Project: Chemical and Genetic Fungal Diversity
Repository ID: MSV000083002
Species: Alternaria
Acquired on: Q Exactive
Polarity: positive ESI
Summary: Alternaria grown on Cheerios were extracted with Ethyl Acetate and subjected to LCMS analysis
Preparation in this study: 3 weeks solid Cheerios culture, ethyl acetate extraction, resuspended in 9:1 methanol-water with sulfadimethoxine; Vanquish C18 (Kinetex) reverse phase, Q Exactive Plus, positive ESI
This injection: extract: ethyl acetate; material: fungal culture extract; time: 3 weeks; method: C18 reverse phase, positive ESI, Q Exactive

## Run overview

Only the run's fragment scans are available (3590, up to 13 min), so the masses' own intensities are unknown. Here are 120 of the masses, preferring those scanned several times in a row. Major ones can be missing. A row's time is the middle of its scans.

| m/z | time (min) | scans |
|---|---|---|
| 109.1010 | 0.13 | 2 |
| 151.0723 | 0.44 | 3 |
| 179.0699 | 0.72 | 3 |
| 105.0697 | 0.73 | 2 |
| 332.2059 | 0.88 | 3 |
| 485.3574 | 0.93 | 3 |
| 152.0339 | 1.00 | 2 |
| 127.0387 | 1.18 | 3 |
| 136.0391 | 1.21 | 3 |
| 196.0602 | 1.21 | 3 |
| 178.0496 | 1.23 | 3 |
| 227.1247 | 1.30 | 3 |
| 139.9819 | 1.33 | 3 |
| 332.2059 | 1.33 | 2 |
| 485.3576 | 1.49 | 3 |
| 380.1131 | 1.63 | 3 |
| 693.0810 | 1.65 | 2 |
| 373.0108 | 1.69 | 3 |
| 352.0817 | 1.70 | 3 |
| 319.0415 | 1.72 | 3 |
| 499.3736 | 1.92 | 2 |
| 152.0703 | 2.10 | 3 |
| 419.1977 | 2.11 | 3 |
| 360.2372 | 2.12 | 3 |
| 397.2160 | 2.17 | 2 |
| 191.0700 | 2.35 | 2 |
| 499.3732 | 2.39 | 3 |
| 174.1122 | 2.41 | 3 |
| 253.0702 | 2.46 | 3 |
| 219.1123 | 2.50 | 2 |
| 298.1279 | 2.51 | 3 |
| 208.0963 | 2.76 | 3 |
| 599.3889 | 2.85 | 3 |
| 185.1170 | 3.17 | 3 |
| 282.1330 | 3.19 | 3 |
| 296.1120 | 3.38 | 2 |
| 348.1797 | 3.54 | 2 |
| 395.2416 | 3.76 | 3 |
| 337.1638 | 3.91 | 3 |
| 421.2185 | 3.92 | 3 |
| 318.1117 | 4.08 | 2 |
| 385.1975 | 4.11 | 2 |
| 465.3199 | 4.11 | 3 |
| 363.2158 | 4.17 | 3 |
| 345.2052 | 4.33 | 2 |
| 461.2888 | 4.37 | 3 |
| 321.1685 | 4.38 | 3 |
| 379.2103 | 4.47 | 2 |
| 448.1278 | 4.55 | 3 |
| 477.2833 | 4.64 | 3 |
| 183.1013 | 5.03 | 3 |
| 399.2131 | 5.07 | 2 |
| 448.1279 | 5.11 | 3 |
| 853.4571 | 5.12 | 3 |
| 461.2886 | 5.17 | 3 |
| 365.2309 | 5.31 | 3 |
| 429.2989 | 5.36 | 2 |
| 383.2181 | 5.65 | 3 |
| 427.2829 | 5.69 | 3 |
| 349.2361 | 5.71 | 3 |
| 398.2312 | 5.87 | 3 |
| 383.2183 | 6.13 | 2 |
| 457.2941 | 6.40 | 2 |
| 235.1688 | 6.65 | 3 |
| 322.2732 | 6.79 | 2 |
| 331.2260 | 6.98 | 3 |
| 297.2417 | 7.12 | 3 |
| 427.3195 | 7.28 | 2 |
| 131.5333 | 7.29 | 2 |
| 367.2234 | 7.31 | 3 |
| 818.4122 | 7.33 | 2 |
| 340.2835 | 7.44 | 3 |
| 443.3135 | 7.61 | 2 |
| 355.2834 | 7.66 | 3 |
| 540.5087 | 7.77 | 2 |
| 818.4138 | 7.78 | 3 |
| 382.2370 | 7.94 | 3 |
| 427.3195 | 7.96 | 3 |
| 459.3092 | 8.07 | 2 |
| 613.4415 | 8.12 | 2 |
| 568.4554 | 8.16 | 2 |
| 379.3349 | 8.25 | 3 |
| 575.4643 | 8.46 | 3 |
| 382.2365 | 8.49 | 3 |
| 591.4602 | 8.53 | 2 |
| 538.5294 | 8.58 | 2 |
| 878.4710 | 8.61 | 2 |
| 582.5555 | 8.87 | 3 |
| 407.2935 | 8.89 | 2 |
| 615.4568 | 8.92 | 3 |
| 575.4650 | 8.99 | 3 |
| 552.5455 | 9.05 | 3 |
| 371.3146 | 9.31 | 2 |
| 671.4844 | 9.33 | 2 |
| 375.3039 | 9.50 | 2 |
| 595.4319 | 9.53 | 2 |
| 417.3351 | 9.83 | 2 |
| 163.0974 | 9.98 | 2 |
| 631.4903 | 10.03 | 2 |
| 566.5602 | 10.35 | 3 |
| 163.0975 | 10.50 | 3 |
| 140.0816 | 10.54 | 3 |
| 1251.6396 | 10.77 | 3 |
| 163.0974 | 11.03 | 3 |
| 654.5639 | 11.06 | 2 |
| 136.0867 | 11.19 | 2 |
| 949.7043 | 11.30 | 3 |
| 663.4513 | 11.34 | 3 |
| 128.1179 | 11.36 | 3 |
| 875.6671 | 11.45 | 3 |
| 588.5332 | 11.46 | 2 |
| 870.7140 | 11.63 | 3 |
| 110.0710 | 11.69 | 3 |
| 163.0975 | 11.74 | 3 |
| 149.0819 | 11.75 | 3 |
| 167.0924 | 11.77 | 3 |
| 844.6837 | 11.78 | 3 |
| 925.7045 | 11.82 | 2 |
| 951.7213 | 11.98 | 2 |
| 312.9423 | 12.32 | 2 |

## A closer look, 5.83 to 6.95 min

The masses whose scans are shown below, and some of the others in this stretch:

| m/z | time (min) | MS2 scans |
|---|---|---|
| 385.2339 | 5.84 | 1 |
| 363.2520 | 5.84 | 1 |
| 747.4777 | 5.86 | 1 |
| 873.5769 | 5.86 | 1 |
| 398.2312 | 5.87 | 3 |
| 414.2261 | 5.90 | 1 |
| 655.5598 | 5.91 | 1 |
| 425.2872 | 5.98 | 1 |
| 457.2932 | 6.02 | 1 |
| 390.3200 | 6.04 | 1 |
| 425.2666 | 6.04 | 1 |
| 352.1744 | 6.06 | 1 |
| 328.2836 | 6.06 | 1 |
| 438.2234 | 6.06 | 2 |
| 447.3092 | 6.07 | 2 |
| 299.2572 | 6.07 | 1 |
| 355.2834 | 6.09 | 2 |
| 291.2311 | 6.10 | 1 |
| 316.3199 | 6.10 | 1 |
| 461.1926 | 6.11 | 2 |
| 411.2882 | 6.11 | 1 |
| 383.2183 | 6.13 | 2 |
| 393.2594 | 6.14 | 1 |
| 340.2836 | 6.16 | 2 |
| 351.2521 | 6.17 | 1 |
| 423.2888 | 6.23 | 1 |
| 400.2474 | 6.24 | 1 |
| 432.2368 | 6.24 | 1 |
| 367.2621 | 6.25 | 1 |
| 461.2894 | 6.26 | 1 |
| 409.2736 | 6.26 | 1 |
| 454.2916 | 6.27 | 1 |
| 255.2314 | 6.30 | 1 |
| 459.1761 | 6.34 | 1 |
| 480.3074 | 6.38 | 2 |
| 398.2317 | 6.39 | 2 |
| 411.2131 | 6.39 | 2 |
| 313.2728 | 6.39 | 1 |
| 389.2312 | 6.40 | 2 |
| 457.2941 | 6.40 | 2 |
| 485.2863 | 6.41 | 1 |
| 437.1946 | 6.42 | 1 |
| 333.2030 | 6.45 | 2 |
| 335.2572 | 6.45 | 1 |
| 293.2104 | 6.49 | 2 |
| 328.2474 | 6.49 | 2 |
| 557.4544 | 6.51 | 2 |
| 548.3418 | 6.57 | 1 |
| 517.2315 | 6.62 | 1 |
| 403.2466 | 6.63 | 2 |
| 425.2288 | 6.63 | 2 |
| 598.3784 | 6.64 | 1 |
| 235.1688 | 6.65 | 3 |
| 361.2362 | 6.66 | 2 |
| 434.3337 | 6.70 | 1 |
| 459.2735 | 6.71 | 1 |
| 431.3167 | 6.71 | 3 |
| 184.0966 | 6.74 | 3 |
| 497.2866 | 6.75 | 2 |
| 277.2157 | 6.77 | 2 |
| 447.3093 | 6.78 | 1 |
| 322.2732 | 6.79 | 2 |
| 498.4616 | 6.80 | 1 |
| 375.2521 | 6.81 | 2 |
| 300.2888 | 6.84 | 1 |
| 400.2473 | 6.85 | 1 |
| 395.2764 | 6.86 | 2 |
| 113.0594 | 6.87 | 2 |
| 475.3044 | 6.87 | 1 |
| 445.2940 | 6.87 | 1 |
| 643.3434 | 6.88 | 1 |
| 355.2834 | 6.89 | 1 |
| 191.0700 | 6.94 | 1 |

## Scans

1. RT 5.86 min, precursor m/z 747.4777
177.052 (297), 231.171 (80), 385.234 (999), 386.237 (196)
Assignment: Best ion formula, uncertain: C44H68NaO8+. (p = 0.84).
Assigned peaks: 177.052 C8H10NaO3+ | 231.171 C14H24NaO+ | 385.234 C22H34NaO4+

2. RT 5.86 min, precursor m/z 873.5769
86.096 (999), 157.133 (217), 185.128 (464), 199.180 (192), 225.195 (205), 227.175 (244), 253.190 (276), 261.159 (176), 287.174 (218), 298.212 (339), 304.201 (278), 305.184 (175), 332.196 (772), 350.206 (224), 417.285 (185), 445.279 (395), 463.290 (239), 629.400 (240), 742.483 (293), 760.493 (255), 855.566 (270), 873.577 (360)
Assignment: Losses from the precursor: H2O to 855.566. By mass alone: 157.133 C8H17N2O+, 86.096 C5H12N+.

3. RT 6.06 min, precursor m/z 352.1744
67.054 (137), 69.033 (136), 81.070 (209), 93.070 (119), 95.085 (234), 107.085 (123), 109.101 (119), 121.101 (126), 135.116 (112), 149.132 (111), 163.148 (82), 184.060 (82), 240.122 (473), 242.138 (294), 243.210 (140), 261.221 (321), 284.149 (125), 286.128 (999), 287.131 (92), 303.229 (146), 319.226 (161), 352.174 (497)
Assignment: Best ion formula, uncertain: C18H26NO6+. (p = 0.65).
Assigned peaks: 67.054 C5H7+ | 69.033 C4H5O+ | 81.070 C6H9+ | 93.070 C7H9+ | 95.085 C7H11+ | 107.085 C8H11+ | 109.101 C8H13+ | 135.116 C10H15+ | 149.132 C11H17+ | 163.148 C12H19+ | 184.060 C8H10NO4+ | 240.122 C12H18NO4+ | 242.138 C12H20NO4+ | 284.149 C14H22NO5+ | 286.128 C13H20NO6+ | 352.174 precursor

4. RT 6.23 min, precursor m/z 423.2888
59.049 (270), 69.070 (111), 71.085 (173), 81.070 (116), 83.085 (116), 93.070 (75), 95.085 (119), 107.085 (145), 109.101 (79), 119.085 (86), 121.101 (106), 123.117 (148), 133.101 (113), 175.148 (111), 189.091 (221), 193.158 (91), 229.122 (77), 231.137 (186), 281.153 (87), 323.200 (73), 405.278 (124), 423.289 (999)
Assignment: Best ion formula, uncertain: C28H39O3+. (p = 0.83).
Assigned peaks: 59.049 C3H7O+ | 69.070 C5H9+ | 71.085 C5H11+ | 81.070 C6H9+ | 83.085 C6H11+ | 93.070 C7H9+ | 95.085 C7H11+ | 107.085 C8H11+ | 109.101 C8H13+ | 119.085 C9H11+ | 123.117 C9H15+ | 133.101 C10H13+ | 175.148 C13H19+ | 189.091 C12H13O2+ | 193.158 C13H21O+ | 229.122 C15H17O2+ | 231.137 C15H19O2+ | 281.153 C19H21O2+ | 323.200 C22H27O2+ | 405.278 C28H37O2+ | 423.289 precursor

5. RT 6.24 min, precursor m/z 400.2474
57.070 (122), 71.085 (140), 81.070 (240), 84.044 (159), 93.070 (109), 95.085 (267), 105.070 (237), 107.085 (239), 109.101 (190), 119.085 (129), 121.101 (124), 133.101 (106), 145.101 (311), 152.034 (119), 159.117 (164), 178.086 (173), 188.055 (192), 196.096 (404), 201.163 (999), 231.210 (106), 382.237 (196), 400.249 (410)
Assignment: Tentative: Altersetin (C24H33NO4, [M+H]+), CC=CC=CC1C=CC2CC(C)CCC2C1(C)C(O)=C1C(=O)C(C(C)O)N=C1O, or a close isomer. The isomer CC=CC=CC1C=CC2CC(C)CCC2C1(C)C(=O)c1c(O)[nH]c(C(C)O)c1O fits about as well.
Assigned peaks: 81.070 C6H9+ | 84.044 C4H6NO+ | 93.070 C7H9+ | 95.085 C7H11+ | 105.070 C8H9+ | 107.085 C8H11+ | 109.101 C8H13+ | 119.085 C9H11+ | 133.101 C10H13+ | 145.101 C11H13+ | 152.034 C7H6NO3+ | 159.117 C12H15+ | 178.086 C10H12NO2+ | 196.096 C10H14NO3+ | 201.163 C15H21+ | 382.237 C24H32NO3+ | 400.249 precursor

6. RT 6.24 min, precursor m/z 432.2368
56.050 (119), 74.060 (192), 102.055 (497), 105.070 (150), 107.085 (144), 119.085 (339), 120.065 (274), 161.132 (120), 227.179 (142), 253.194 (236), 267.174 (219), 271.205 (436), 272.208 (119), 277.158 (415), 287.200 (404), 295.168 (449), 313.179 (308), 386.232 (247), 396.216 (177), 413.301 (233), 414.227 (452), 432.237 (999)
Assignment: Composition C24H34NO6+; not identified further. (p = 0.98).
Assigned peaks: 56.050 C3H6N+ | 74.060 C3H8NO+ | 102.055 C4H8NO2+ | 105.070 C8H9+ | 107.085 C8H11+ | 119.085 C9H11+ | 120.065 C4H10NO3+ | 161.132 C12H17+ | 227.179 C17H23+ | 253.194 C19H25+ | 267.174 C19H23O+ | 271.205 C19H27O+ | 287.200 C19H27O2+ | 295.168 C20H23O2+ | 313.179 C20H25O3+ | 386.232 C23H32NO4+ | 396.216 C24H30NO4+ | 414.227 C24H32NO5+ | 432.237 precursor

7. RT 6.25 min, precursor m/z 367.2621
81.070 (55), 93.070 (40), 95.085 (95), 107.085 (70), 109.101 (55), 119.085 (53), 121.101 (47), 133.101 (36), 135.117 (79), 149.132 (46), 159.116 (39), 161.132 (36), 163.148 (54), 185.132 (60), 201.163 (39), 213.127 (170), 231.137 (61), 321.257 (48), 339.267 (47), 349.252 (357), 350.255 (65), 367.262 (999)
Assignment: Composition C25H35O2+; not identified further. (p = 1.00).
Assigned peaks: 81.070 C6H9+ | 93.070 C7H9+ | 95.085 C7H11+ | 107.085 C8H11+ | 109.101 C8H13+ | 119.085 C9H11+ | 133.101 C10H13+ | 135.117 C10H15+ | 149.132 C11H17+ | 159.116 C12H15+ | 161.132 C12H17+ | 163.148 C12H19+ | 185.132 C14H17+ | 201.163 C15H21+ | 213.127 C15H17O+ | 231.137 C15H19O2+ | 321.257 C24H33+ | 339.267 C24H35O+ | 349.252 C25H33O+ | 367.262 precursor

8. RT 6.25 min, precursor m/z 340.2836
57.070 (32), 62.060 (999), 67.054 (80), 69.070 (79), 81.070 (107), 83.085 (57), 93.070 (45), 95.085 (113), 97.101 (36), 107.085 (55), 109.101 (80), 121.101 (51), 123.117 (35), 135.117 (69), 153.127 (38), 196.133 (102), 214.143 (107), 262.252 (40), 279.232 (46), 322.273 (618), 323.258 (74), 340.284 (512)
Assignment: Composition C20H38NO3+; not identified further. (p = 1.00).
Assigned peaks: 62.060 C2H8NO+ | 67.054 C5H7+ | 69.070 C5H9+ | 81.070 C6H9+ | 83.085 C6H11+ | 93.070 C7H9+ | 95.085 C7H11+ | 107.085 C8H11+ | 109.101 C8H13+ | 135.117 C10H15+ | 196.133 C11H18NO2+ | 214.143 C11H20NO3+ | 279.232 C18H31O2+ | 322.273 C20H36NO2+ | 323.258 C20H35O3+ | 340.284 precursor

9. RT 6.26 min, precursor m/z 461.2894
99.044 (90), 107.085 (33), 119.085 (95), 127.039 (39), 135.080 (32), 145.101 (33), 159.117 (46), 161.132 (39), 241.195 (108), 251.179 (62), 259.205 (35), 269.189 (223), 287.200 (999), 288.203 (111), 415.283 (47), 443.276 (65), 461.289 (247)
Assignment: Best ion formula, uncertain: C27H41O6+. (p = 0.74).
Assigned peaks: 99.044 C5H7O2+ | 119.085 C9H11+ | 159.117 C12H15+ | 241.195 C18H25+ | 251.179 C19H23+ | 269.189 C19H25O+ | 287.200 C19H27O2+ | 415.283 C26H39O4+ | 461.289 precursor

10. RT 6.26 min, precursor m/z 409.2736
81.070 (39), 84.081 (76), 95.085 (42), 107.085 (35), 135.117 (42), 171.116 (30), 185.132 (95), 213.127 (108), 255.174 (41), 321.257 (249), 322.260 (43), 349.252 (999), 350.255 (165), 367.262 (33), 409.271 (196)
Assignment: Composition C27H37O3+; not identified further. (p = 0.96).
Assigned peaks: 95.085 C7H11+ | 135.117 C10H15+ | 185.132 C14H17+ | 213.127 C15H17O+ | 255.174 C18H23O+ | 321.257 C24H33+ | 349.252 C25H33O+ | 409.271 precursor

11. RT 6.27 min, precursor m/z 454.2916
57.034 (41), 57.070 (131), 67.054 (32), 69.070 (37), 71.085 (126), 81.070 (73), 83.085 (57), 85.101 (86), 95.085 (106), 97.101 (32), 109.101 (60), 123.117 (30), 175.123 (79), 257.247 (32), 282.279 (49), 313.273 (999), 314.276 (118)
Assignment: lysophosphatidylethanolamine; LPE 16:0; C21H44NO7P; [M+H]+.
Assigned peaks: 57.034 C3H5O+ | 57.070 C4H9+ | 71.085 C5H11+ | 81.070 C6H9+ | 83.085 C6H11+ | 85.101 C6H13+ | 95.085 C7H11+ | 109.101 C8H13+ | 282.279 C18H36NO+ | 313.273 C19H37O3+

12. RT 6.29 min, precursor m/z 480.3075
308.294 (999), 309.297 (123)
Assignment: Composition C23H47NO7P+; not identified further. (p = 0.95). Likely class: Glycerophospholipids.
Ranked candidates for C23H46NO7P [M+H]+: GP-NAE 18:1, CCCCCCCCC=CCCCCCCCC(=O)NCCOP(=O)(O)OCC(O)CO (0.77) | other (0.23)
Assigned peaks: 308.294 C20H38NO+

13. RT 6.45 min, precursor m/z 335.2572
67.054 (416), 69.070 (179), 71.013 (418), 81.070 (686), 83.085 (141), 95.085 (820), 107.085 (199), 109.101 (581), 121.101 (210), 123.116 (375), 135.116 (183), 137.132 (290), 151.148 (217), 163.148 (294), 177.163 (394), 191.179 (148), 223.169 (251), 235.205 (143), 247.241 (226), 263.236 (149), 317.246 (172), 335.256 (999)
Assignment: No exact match. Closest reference: FA 18:3 ([M+H]+ 279.2319), shifted by +56.0262 (+C3H4O). Ion C21H35O3+, neutral C21H34O3. The link is tentative.
Assigned peaks: 67.054 C5H7+ | 69.070 C5H9+ | 81.070 C6H9+ | 83.085 C6H11+ | 95.085 C7H11+ | 107.085 C8H11+ | 109.101 C8H13+ | 123.116 C9H15+ | 135.116 C10H15+ | 137.132 C10H17+ | 151.148 C11H19+ | 163.148 C12H19+ | 177.163 C13H21+ | 223.169 C14H23O2+ | 317.246 C21H33O2+ | 335.256 precursor

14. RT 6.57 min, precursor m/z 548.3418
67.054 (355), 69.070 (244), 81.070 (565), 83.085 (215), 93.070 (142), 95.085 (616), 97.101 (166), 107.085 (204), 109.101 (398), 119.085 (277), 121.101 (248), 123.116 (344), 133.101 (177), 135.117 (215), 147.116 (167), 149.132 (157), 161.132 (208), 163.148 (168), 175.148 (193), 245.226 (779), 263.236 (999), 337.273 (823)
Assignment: C27H50NO10+; most likely C27H46O10 as [M+NH4]+. No structure assigned. (p = 0.91).
Assigned peaks: 67.054 C5H7+ | 69.070 C5H9+ | 81.070 C6H9+ | 83.085 C6H11+ | 93.070 C7H9+ | 95.085 C7H11+ | 97.101 C7H13+ | 107.085 C8H11+ | 109.101 C8H13+ | 119.085 C9H11+ | 123.116 C9H15+ | 133.101 C10H13+ | 135.117 C10H15+ | 147.116 C11H15+ | 149.132 C11H17+ | 161.132 C12H17+ | 163.148 C12H19+ | 175.148 C13H19+ | 245.226 C18H29+ | 263.236 C18H31O+ | 337.273 C21H37O3+

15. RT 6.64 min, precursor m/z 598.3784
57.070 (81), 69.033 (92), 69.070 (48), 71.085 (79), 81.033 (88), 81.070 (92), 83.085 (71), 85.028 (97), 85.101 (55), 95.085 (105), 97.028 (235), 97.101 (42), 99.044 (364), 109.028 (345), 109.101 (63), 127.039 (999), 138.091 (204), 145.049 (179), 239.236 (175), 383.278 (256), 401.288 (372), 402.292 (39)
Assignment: Composition C28H56NO12+; not identified further. (p = 1.00).
Assigned peaks: 57.070 C4H9+ | 69.033 C4H5O+ | 69.070 C5H9+ | 71.085 C5H11+ | 81.033 C5H5O+ | 81.070 C6H9+ | 83.085 C6H11+ | 85.028 C4H5O2+ | 85.101 C6H13+ | 95.085 C7H11+ | 97.028 C5H5O2+ | 97.101 C7H13+ | 99.044 C5H7O2+ | 109.028 C6H5O2+ | 109.101 C8H13+ | 127.039 C6H7O3+ | 145.049 C6H9O4+ | 239.236 C16H31O+ | 401.288 C22H41O6+

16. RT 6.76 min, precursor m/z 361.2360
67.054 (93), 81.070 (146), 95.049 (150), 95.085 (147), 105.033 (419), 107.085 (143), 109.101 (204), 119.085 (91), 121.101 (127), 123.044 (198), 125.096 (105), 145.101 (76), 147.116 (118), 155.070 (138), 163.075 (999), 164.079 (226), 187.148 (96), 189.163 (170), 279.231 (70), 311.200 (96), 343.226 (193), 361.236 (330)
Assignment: Composition C22H33O4+; not identified further. (p = 0.99).
Assigned peaks: 67.054 C5H7+ | 81.070 C6H9+ | 95.049 C6H7O+ | 95.085 C7H11+ | 105.033 C7H5O+ | 107.085 C8H11+ | 109.101 C8H13+ | 119.085 C9H11+ | 123.044 C7H7O2+ | 125.096 C8H13O+ | 145.101 C11H13+ | 147.116 C11H15+ | 155.070 C8H11O3+ | 163.075 C10H11O2+ | 187.148 C14H19+ | 189.163 C14H21+ | 279.231 C18H31O2+ | 311.200 C21H27O2+ | 343.226 C22H31O3+ | 361.236 precursor

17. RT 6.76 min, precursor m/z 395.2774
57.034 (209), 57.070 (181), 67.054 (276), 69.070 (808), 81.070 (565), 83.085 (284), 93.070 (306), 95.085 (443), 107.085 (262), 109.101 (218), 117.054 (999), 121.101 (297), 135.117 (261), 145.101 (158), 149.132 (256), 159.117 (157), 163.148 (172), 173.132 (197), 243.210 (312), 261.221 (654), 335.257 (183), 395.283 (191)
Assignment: Composition C23H39O5+; not identified further. (p = 0.98).
Assigned peaks: 57.034 C3H5O+ | 57.070 C4H9+ | 67.054 C5H7+ | 69.070 C5H9+ | 81.070 C6H9+ | 83.085 C6H11+ | 93.070 C7H9+ | 95.085 C7H11+ | 107.085 C8H11+ | 109.101 C8H13+ | 117.054 C5H9O3+ | 135.117 C10H15+ | 145.101 C11H13+ | 149.132 C11H17+ | 159.117 C12H15+ | 163.148 C12H19+ | 173.132 C13H17+ | 243.210 C18H27+ | 261.221 C18H29O+ | 335.257 C21H35O3+ | 395.283 precursor

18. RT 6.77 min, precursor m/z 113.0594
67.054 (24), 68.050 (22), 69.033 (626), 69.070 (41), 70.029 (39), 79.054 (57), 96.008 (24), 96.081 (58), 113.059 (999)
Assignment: Composition C6H9O2+; not identified further. Possibly formed in the source. (p = 1.00).
Assigned peaks: 69.033 C4H5O+ | 69.070 C5H9+ | 113.059 precursor

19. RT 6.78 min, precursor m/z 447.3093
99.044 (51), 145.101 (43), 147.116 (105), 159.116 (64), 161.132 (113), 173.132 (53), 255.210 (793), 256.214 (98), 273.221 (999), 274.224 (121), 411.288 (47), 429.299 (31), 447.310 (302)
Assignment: Composition C27H43O5+; not identified further. (p = 1.00).
Assigned peaks: 99.044 C5H7O2+ | 145.101 C11H13+ | 147.116 C11H15+ | 159.116 C12H15+ | 161.132 C12H17+ | 173.132 C13H17+ | 255.210 C19H27+ | 273.221 C19H29O+ | 411.288 C27H39O3+ | 447.310 precursor

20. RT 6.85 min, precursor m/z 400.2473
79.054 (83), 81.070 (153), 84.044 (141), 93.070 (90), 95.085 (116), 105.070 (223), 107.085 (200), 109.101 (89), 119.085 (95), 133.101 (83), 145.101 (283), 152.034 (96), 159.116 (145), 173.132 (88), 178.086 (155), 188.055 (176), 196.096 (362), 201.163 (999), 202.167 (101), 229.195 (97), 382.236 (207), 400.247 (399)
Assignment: [M+H]+, C24H33NO4, CC=CC=CC1C=CC2CC(C)CCC2C1(C)C(O)=C1C(=O)C(C(C)O)N=C1O, Altersetin [level 2] The isomer CC=CC=CC1C=CC2CC(C)CCC2C1(C)C(=O)c1c(O)[nH]c(C(C)O)c1O fits about as well.
Assigned peaks: 79.054 C6H7+ | 81.070 C6H9+ | 84.044 C4H6NO+ | 93.070 C7H9+ | 95.085 C7H11+ | 105.070 C8H9+ | 107.085 C8H11+ | 109.101 C8H13+ | 119.085 C9H11+ | 133.101 C10H13+ | 145.101 C11H13+ | 152.034 C7H6NO3+ | 159.116 C12H15+ | 173.132 C13H17+ | 178.086 C10H12NO2+ | 196.096 C10H14NO3+ | 201.163 C15H21+ | 382.236 C24H32NO3+ | 400.247 precursor

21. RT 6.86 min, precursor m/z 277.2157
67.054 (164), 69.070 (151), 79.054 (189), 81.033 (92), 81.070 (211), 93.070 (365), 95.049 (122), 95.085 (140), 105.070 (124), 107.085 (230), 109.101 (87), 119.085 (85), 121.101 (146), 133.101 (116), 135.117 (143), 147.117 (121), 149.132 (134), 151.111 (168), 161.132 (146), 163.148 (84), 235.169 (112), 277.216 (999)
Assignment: Composition C18H29O2+; not identified further. (p = 1.00).
Assigned peaks: 67.054 C5H7+ | 69.070 C5H9+ | 79.054 C6H7+ | 81.033 C5H5O+ | 81.070 C6H9+ | 93.070 C7H9+ | 95.049 C6H7O+ | 95.085 C7H11+ | 105.070 C8H9+ | 107.085 C8H11+ | 109.101 C8H13+ | 119.085 C9H11+ | 133.101 C10H13+ | 135.117 C10H15+ | 147.117 C11H15+ | 149.132 C11H17+ | 151.111 C10H15O+ | 161.132 C12H17+ | 163.148 C12H19+ | 235.169 C15H23O2+ | 277.216 precursor

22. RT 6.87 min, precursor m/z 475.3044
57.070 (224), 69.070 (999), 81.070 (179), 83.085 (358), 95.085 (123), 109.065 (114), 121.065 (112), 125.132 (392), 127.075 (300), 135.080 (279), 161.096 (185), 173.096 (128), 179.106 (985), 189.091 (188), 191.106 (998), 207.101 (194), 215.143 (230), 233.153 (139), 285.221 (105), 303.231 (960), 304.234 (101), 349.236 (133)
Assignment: Composition C28H43O6+; not identified further. (p = 0.94).
Assigned peaks: 57.070 C4H9+ | 69.070 C5H9+ | 81.070 C6H9+ | 83.085 C6H11+ | 95.085 C7H11+ | 109.065 C7H9O+ | 121.065 C8H9O+ | 125.132 C9H17+ | 127.075 C7H11O2+ | 135.080 C9H11O+ | 161.096 C11H13O+ | 173.096 C12H13O+ | 179.106 C11H15O2+ | 189.091 C12H13O2+ | 191.106 C12H15O2+ | 207.101 C12H15O3+ | 215.143 C15H19O+ | 233.153 C15H21O2+ | 285.221 C20H29O+ | 303.231 C20H31O2+ | 349.236 C21H33O4+

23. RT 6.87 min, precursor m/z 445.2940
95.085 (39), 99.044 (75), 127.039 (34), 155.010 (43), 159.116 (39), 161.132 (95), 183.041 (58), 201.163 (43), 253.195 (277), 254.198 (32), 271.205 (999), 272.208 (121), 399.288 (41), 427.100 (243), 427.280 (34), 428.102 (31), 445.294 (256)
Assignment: C27H41O5+; most likely C27H40O5 as [M+H]+. No structure assigned. (p = 0.98).
Assigned peaks: 99.044 C5H7O2+ | 161.132 C12H17+ | 201.163 C15H21+ | 253.195 C19H25+ | 271.205 C19H27O+ | 399.288 C26H39O3+ | 445.294 precursor

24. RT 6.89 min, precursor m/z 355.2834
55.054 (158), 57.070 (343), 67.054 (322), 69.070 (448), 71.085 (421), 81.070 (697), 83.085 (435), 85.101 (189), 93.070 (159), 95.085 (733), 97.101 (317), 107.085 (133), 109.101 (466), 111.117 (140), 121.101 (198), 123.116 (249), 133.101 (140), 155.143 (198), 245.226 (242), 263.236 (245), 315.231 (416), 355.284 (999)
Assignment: C21H39O4+; most likely C21H38O4 as [M+H]+. No structure assigned. (p = 0.93).
Assigned peaks: 55.054 C4H7+ | 57.070 C4H9+ | 67.054 C5H7+ | 69.070 C5H9+ | 71.085 C5H11+ | 81.070 C6H9+ | 83.085 C6H11+ | 85.101 C6H13+ | 93.070 C7H9+ | 95.085 C7H11+ | 97.101 C7H13+ | 107.085 C8H11+ | 109.101 C8H13+ | 111.117 C8H15+ | 123.116 C9H15+ | 133.101 C10H13+ | 155.143 C10H19O+ | 245.226 C18H29+ | 263.236 C18H31O+ | 355.284 precursor

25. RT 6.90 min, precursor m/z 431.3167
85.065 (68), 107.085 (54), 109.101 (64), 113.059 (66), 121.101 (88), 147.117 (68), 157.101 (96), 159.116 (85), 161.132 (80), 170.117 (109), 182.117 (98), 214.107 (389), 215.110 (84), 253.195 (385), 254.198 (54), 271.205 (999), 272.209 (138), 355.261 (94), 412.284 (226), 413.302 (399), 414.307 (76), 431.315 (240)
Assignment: C27H43O4+; most likely C27H42O4 as [M+H]+. No structure assigned. (p = 0.96).
Assigned peaks: 85.065 C5H9O+ | 107.085 C8H11+ | 109.101 C8H13+ | 113.059 C6H9O2+ | 147.117 C11H15+ | 157.101 C12H13+ | 159.116 C12H15+ | 161.132 C12H17+ | 253.195 C19H25+ | 271.205 C19H27O+ | 355.261 C24H35O2+ | 431.315 precursor

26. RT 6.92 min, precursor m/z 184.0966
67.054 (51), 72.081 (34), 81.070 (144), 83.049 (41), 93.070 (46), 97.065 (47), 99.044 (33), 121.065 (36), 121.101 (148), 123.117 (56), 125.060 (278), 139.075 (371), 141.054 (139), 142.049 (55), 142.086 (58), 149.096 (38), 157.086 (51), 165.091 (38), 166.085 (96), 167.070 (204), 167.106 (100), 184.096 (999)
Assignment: C9H14NO3+; most likely C9H13NO3 as [M+H]+. No structure assigned. (p = 0.93).
Ranked candidates for C9H13NO3 [M+H]+: 3-Aipta, CC(=O)C1=C(O)C(C(C)C)NC1=O (0.20) | other (0.80)
Assigned peaks: 67.054 C5H7+ | 72.081 C4H10N+ | 81.070 C6H9+ | 83.049 C5H7O+ | 93.070 C7H9+ | 97.065 C6H9O+ | 99.044 C5H7O2+ | 121.065 C8H9O+ | 125.060 C7H9O2+ | 139.075 C8H11O2+ | 141.054 C7H9O3+ | 142.049 C6H8NO3+ | 142.086 C7H12NO2+ | 157.086 C8H13O3+ | 166.085 C9H12NO2+ | 167.070 C9H11O3+ | 184.096 precursor

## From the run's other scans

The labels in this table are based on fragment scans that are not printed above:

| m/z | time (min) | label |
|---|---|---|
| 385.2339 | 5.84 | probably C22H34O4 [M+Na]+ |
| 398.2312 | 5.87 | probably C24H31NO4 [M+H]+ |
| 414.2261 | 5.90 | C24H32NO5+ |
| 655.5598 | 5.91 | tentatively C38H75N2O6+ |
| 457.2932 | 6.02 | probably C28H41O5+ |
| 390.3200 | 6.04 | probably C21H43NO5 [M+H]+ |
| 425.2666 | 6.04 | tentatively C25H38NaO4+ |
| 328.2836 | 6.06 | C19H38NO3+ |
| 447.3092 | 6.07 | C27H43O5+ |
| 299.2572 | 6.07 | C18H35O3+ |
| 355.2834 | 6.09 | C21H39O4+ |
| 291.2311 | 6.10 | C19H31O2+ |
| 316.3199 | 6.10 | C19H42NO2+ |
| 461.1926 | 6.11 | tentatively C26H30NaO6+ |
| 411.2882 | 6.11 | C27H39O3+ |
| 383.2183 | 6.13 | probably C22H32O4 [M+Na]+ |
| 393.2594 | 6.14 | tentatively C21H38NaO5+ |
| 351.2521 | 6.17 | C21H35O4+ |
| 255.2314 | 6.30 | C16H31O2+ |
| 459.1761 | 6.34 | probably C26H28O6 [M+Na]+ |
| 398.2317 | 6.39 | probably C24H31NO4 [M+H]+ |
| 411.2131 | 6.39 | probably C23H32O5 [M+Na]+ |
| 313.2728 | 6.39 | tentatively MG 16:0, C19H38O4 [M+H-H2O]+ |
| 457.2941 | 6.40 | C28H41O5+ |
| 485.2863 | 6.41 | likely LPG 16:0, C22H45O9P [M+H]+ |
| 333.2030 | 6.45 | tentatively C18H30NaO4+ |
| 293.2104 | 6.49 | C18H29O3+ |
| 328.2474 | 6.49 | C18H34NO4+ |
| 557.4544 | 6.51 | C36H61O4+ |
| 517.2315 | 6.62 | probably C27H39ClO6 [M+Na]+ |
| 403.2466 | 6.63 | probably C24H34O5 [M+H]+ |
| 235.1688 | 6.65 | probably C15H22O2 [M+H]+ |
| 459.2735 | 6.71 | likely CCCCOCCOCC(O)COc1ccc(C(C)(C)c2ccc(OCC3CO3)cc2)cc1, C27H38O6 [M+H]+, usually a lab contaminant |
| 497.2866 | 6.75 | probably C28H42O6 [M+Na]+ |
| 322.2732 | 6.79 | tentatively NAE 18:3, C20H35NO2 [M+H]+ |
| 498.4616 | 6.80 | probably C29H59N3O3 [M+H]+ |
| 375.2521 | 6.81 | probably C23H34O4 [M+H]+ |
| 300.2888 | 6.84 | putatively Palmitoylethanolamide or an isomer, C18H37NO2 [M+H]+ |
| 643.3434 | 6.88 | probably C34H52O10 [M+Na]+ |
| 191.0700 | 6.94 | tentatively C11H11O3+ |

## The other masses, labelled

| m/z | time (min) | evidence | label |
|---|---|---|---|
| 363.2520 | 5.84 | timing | probably [M+H]+ of the molecule that gives 385.2339 (C22H34O4) |
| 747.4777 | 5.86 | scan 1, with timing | probably [2M+Na]+ of the molecule that gives 385.2339 (C22H34O4) |
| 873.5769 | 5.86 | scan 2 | not assigned |
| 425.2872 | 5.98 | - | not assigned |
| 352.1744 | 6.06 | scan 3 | tentatively C18H26NO6+ |
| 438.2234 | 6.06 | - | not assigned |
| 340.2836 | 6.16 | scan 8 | C20H38NO3+ |
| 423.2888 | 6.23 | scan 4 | tentatively C28H39O3+ |
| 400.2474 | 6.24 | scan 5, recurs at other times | tentatively Altersetin or an isomer, C24H33NO4 [M+H]+ (perhaps background, or a peak's tail) |
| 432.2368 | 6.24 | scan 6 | C24H34NO6+ |
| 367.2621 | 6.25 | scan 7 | C25H35O2+ |
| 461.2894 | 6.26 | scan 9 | tentatively C27H41O6+ |
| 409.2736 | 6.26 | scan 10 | C27H37O3+ |
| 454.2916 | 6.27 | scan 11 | LPE 16:0, C21H44NO7P [M+H]+ |
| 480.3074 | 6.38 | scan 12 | C23H47NO7P+ |
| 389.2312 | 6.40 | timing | probably [M+H]+ of the molecule that gives 411.2131 (C23H32O5) |
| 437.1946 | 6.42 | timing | probably [M+H]+ of the molecule that gives 459.1761 (C26H28O6) |
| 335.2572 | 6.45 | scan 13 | probably C21H34O3 [M+H]+ |
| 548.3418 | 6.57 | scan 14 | probably C27H46O10 [M+NH4]+ |
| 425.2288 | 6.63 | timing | probably [M+Na]+ of the molecule that gives 403.2466 (C24H34O5) |
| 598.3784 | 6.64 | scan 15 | C28H56NO12+ |
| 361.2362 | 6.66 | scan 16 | C22H33O4+ |
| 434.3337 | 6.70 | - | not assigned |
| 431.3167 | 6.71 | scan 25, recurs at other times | probably C27H42O4 [M+H]+ (perhaps background, or a peak's tail) |
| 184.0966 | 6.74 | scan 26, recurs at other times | probably C9H13NO3 [M+H]+ (perhaps background, or a peak's tail) |
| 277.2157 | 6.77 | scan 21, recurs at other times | C18H29O2+ (perhaps background, or a peak's tail) |
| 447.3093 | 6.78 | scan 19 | C27H43O5+ |
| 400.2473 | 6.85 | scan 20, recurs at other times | putatively Altersetin or an isomer, C24H33NO4 [M+H]+ (perhaps background, or a peak's tail) |
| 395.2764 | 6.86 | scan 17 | C23H39O5+ |
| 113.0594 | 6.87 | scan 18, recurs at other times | C6H9O2+ (perhaps background, or a peak's tail) |
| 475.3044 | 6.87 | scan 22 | C28H43O6+ |
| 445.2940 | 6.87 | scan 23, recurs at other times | probably C27H40O5 [M+H]+ (perhaps background, or a peak's tail) |
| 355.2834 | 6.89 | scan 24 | probably C21H38O4 [M+H]+ |

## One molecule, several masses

- At 5.84 min, 3 masses probably come from one molecule, C22H34O4: 385.2339 [M+Na]+, 363.2520 [M+H]+ and 747.4777 [2M+Na]+.
- At 6.34 min, 2 masses probably come from one molecule, C26H28O6: 459.1761 [M+Na]+ and 437.1946 [M+H]+.
- At 6.39 min, 2 masses probably come from one molecule, C23H32O5: 411.2131 [M+Na]+ and 389.2312 [M+H]+.
- At 6.63 min, 2 masses probably come from one molecule, C24H34O5: 403.2466 [M+H]+ and 425.2288 [M+Na]+.